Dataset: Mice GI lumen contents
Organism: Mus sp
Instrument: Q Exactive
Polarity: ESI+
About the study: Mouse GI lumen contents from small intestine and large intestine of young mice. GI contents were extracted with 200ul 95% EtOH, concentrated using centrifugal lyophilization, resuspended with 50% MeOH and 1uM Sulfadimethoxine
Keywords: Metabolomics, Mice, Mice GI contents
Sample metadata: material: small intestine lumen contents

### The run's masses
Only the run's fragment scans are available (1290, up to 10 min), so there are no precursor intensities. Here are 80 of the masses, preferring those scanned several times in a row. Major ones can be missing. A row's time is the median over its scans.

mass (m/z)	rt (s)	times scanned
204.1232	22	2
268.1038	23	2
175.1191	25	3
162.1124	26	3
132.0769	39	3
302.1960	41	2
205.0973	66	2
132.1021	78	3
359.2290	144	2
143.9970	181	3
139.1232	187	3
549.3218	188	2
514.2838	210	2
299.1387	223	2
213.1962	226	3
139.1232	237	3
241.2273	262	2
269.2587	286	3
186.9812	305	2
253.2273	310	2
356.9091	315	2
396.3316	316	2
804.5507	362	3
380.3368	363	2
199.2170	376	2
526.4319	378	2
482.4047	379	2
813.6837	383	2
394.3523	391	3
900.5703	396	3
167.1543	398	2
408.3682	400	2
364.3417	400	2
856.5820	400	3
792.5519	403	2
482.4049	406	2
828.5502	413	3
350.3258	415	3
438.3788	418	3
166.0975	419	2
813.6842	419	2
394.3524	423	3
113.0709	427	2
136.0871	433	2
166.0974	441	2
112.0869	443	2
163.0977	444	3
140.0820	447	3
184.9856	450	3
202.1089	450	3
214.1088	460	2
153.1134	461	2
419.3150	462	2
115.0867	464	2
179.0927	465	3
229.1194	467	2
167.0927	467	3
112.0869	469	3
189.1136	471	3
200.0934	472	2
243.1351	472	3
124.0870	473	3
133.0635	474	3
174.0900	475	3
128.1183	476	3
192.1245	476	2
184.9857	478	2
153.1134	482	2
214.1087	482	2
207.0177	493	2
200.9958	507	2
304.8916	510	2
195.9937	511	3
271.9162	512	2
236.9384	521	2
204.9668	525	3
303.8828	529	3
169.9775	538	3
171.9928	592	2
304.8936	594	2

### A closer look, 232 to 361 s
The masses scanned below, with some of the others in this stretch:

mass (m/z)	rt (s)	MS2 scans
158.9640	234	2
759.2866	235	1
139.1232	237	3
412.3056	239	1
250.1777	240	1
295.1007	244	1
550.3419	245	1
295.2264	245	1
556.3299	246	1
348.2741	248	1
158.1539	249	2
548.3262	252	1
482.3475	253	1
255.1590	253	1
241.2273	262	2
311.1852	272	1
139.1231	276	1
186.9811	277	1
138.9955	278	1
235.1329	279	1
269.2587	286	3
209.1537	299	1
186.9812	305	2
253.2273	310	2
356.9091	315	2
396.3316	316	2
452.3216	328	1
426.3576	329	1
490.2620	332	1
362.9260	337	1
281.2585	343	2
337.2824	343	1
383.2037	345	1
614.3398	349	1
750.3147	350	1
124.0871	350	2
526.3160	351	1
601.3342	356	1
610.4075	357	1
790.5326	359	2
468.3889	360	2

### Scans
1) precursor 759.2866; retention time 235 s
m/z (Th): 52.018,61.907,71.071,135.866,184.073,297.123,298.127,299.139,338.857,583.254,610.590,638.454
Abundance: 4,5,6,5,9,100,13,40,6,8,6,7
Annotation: Ion C39H43N4O12+, likely [M+H]+ of C39H42N4O12; structure open. Estimated probability 0.82. Likely class: Tetrapyrroles and derivatives.
Annotated peaks: 299.139 C17H19N2O3+; 297.123 C17H17N2O3+; 52.018 C3H2N+

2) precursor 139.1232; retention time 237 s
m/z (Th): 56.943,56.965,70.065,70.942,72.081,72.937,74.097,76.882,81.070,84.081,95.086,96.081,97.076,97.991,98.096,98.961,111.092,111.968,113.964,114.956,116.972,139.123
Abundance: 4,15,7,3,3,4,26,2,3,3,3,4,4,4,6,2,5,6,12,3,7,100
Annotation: Ion formula probably C8H15N2+. This spectrum alone may not be enough to confirm it. Estimated probability 0.78.
Structure candidates for C8H14N2 [M+H]+, most likely first: 5-methyl-6-propyl-2,3-dihydropyrazine, CCCC1=NCCN=C1C: 17%; not listed: 83%
Annotated peaks: 139.123 precursor; 111.092 C6H11N2+; 98.096 C6H12N+; 97.076 C5H9N2+; 96.081 C6H10N+; 95.086 C7H11+; 84.081 C5H10N+; 81.070 C6H9+; 74.097 C4H12N+; 72.081 C4H10N+; 70.065 C4H8N+

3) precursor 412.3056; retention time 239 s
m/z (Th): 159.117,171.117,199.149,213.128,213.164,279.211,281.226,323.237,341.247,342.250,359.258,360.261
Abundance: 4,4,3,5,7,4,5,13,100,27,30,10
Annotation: Tentatively Norcholic acid, CC(CC(=O)O)C1CCC2C3C(O)CC4CC(O)CCC4(C)C3CC(O)C12C (C23H38O5, [M+NH4]+). Estimated probability 0.53. Likely class: Steroids and steroid derivatives.
Structure candidates for C23H38O5 [M+NH4]+, most likely first: Norcholic acid, CC(CC(=O)O)C1CCC2C3C(O)CC4CC(O)CCC4(C)C3CC(O)C12C: 53%; CC(CCC(=O)O)C1CCC2C1C(O)CC1C2C(O)CC2CC(O)CCC21C: 8%; CC(CCC(=O)O)C1CCC2C3C(O)CC4CC(O)CCC4C3CC(O)C12C: 5%; Noravicholic acid, CC(CC(=O)O)C1C(O)CC2C3C(O)CC4CC(O)CCC4(C)C3CCC21C: 4%; CC(CCC(=O)O)C1C(O)CC2C1CCC1C2C(O)CC2CC(O)CCC21C: 4%; not listed: 26%
Annotated peaks: 359.258 C23H35O3+; 341.247 C23H33O2+; 323.237 C23H31O+; 281.226 C21H29+; 279.211 C21H27+; 213.164 C16H21+; 213.128 C15H17O+; 159.117 C12H15+

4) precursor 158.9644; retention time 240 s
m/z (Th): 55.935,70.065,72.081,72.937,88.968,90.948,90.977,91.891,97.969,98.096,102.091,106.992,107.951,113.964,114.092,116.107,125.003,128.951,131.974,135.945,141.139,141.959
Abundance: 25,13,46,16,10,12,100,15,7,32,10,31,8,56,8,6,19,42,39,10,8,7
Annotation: Reads as salt cluster ion. Estimated probability 0.80.

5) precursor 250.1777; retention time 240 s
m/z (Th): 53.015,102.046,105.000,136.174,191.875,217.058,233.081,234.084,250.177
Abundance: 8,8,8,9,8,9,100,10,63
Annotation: Ion formula C13H25NNaO2+; adduct and structure open. This ion alone may not settle the call. Much of the strong signal is not assigned to this ion.

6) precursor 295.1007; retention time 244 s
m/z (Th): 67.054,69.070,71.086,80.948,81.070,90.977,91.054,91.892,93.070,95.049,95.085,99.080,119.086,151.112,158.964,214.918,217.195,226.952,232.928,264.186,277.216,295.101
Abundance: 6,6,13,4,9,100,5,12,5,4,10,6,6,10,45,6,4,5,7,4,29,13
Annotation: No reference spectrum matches. No formula scored well. By mass alone: 151.112 C10H15O+, 119.086 C9H11+, 99.080 C6H11O+, 95.085 C7H11+, 93.070 C7H9+, 81.070 C6H9+, 71.086 C5H11+, 69.070 C5H9+, 67.054 C5H7+.

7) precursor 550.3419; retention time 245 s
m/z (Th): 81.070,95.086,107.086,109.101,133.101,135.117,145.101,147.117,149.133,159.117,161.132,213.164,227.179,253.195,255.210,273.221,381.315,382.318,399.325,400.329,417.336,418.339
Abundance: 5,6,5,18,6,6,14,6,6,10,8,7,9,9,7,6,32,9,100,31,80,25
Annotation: Ion formula C27H52NO8S+; adduct and structure open.

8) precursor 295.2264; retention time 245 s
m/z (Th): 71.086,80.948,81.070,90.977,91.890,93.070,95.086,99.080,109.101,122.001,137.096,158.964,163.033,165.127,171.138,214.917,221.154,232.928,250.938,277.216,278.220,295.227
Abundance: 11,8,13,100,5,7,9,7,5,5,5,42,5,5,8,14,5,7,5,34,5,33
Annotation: Ion formula C18H31O3+; adduct and structure open. A better scan would help confirm this. Much of the strong signal is not assigned to this ion.

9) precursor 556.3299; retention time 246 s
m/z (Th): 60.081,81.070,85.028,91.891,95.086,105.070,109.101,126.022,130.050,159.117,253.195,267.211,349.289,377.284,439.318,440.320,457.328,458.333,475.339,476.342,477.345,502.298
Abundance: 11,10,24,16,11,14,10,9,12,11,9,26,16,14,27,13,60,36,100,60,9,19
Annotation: Ion formula probably C29H50NO7S+. This spectrum alone may not be enough to confirm it.

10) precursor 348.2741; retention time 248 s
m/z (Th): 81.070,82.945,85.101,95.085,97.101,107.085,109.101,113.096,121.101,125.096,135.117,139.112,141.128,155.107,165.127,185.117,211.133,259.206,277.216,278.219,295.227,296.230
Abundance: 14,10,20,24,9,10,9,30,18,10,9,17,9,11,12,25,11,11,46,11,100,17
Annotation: Tentatively the lipid FA 18:1;O3 (C18H34O5, [M+NH4]+). Estimated probability 0.55.
Annotated peaks: 295.227 C18H31O3+; 277.216 C18H29O2+; 259.206 C18H27O+; 185.117 C10H17O3+; 165.127 C11H17O+; 155.107 C9H15O2+; 141.128 C9H17O+; 139.112 C9H15O+; 135.117 C10H15+; 125.096 C8H13O+; 121.101 C9H13+; 113.096 C7H13O+; 109.101 C8H13+; 107.085 C8H11+; 97.101 C7H13+; 95.085 C7H11+; 85.101 C6H13+; 81.070 C6H9+

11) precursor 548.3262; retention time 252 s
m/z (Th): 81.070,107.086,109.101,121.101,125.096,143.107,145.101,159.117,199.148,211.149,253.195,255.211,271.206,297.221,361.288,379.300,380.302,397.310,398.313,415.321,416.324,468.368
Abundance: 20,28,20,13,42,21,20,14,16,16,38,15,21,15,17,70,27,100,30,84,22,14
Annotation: Ion formula probably C27H50NO8S+. A better scan would help confirm this. Estimated probability 0.72.
Annotated peaks: 468.368 C27H50NO5+; 297.221 C21H29O+; 271.206 C19H27O+; 255.211 C19H27+; 253.195 C19H25+; 211.149 C16H19+; 199.148 C15H19+; 159.117 C12H15+; 145.101 C11H13+; 143.107 C8H15O2+; 125.096 C8H13O+; 121.101 C9H13+; 109.101 C8H13+; 107.086 C8H11+; 81.070 C6H9+

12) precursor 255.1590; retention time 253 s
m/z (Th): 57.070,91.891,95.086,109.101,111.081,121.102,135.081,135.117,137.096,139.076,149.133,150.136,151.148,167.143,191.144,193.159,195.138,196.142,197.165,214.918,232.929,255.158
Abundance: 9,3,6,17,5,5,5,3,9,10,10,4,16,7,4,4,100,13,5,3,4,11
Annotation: Ion C14H23O4+, likely [M+H]+ of C14H22O4; structure open. Estimated probability 0.88.
Annotated peaks: 255.158 precursor; 195.138 C12H19O2+; 167.143 C11H19O+; 151.148 C11H19+; 149.133 C11H17+; 139.076 C8H11O2+; 137.096 C9H13O+; 135.081 C9H11O+; 121.102 C9H13+; 111.081 C7H11O+; 109.101 C8H13+; 95.086 C7H11+; 57.070 C4H9+

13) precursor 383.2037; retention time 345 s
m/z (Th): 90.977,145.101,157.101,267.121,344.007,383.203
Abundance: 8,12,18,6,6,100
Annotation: Ion formula probably C24H31O2S+. Estimated probability 0.56.
Structure candidates for C24H30O2S [M+H]+, most likely first: Sumarotene, CC(=Cc1ccc(S(C)(=O)=O)cc1)c1ccc2c(c1)C(C)(C)CCC2(C)C: 39%; CC12CCC3C(CC=C4CC(O)CCC43C)C1CC(=Cc1cccs1)C2=O: 4%; not listed: 57%
Annotated peaks: 383.203 precursor; 267.121 C18H19S+; 157.101 C12H13+; 145.101 C11H13+

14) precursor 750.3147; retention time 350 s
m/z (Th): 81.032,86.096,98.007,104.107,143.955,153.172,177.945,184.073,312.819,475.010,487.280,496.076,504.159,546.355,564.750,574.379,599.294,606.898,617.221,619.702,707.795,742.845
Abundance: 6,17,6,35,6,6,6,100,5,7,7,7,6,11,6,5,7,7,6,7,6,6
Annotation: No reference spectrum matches. No formula scored well. By mass alone: 104.107 C5H14NO+, 86.096 C5H12N+. Possible markers: 104.107 (choline).

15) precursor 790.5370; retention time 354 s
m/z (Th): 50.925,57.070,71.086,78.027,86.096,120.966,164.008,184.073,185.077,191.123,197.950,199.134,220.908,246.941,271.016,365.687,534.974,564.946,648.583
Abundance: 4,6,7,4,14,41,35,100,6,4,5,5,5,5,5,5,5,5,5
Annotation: Ion formula probably C43H78NNaO8P+. This ion alone may not settle the call. Estimated probability 0.81.
Annotated peaks: 164.008 C2H8NNaO4P+; 86.096 C5H12N+; 71.086 C5H11+; 57.070 C4H9+

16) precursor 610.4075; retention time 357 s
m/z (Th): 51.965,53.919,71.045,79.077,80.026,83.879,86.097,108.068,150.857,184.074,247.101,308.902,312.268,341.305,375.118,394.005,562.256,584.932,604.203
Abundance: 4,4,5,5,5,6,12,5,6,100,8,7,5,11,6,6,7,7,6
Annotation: Ion formula probably C30H61NO9P+. Estimated probability 0.66. Likely class: Glycerophospholipids.
Annotated peaks: 341.305 C21H41O3+; 312.268 C22H34N+; 184.074 C5H15NO4P+; 86.097 C5H12N+

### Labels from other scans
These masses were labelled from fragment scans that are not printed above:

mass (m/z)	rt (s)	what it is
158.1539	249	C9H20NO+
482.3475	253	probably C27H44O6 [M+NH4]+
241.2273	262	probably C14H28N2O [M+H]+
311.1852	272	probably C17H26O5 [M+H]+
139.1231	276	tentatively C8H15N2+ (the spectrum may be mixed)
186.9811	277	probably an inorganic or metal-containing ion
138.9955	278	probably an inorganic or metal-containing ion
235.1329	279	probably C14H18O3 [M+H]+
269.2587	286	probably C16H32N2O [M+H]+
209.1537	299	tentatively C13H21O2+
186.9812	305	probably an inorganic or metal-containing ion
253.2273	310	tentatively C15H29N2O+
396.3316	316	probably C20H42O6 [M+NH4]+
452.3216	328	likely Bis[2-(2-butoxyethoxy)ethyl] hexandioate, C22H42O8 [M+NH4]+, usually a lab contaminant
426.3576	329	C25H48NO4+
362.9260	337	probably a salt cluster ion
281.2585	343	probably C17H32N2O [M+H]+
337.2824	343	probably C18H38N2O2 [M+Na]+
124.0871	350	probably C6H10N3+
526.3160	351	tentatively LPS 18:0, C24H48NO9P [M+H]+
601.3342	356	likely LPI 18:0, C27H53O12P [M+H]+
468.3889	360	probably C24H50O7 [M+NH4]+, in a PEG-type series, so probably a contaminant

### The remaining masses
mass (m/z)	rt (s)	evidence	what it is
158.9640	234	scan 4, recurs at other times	probably a salt cluster ion (perhaps background, or a peak's tail)
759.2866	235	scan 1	probably C39H42N4O12 [M+H]+
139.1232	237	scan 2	tentatively C8H15N2+
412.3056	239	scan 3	tentatively Norcholic acid, C23H38O5 [M+NH4]+
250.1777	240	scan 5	probably C13H25NNaO2+ (the spectrum may be mixed)
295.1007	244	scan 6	unlabelled
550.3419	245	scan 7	probably C27H52NO8S+
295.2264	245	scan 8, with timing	probably [M+H-2H2O]+ of the molecule that gives 348.2741 (tentatively FA 18:1;O3)
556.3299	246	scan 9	tentatively C29H50NO7S+
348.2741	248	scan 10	tentatively FA 18:1;O3, C18H34O5 [M+NH4]+
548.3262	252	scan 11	tentatively C27H50NO8S+
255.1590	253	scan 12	probably C14H22O4 [M+H]+
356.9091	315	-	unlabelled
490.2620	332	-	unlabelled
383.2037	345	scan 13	tentatively C24H31O2S+
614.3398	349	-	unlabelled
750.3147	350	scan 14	unlabelled
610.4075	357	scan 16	tentatively C30H61NO9P+
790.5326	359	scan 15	tentatively C43H78NNaO8P+

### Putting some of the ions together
- At 248 s, 2 masses probably come from one molecule, tentatively FA 18:1;O3 (C18H34O5): 348.2741 [M+NH4]+ and 295.2264 [M+H-2H2O]+.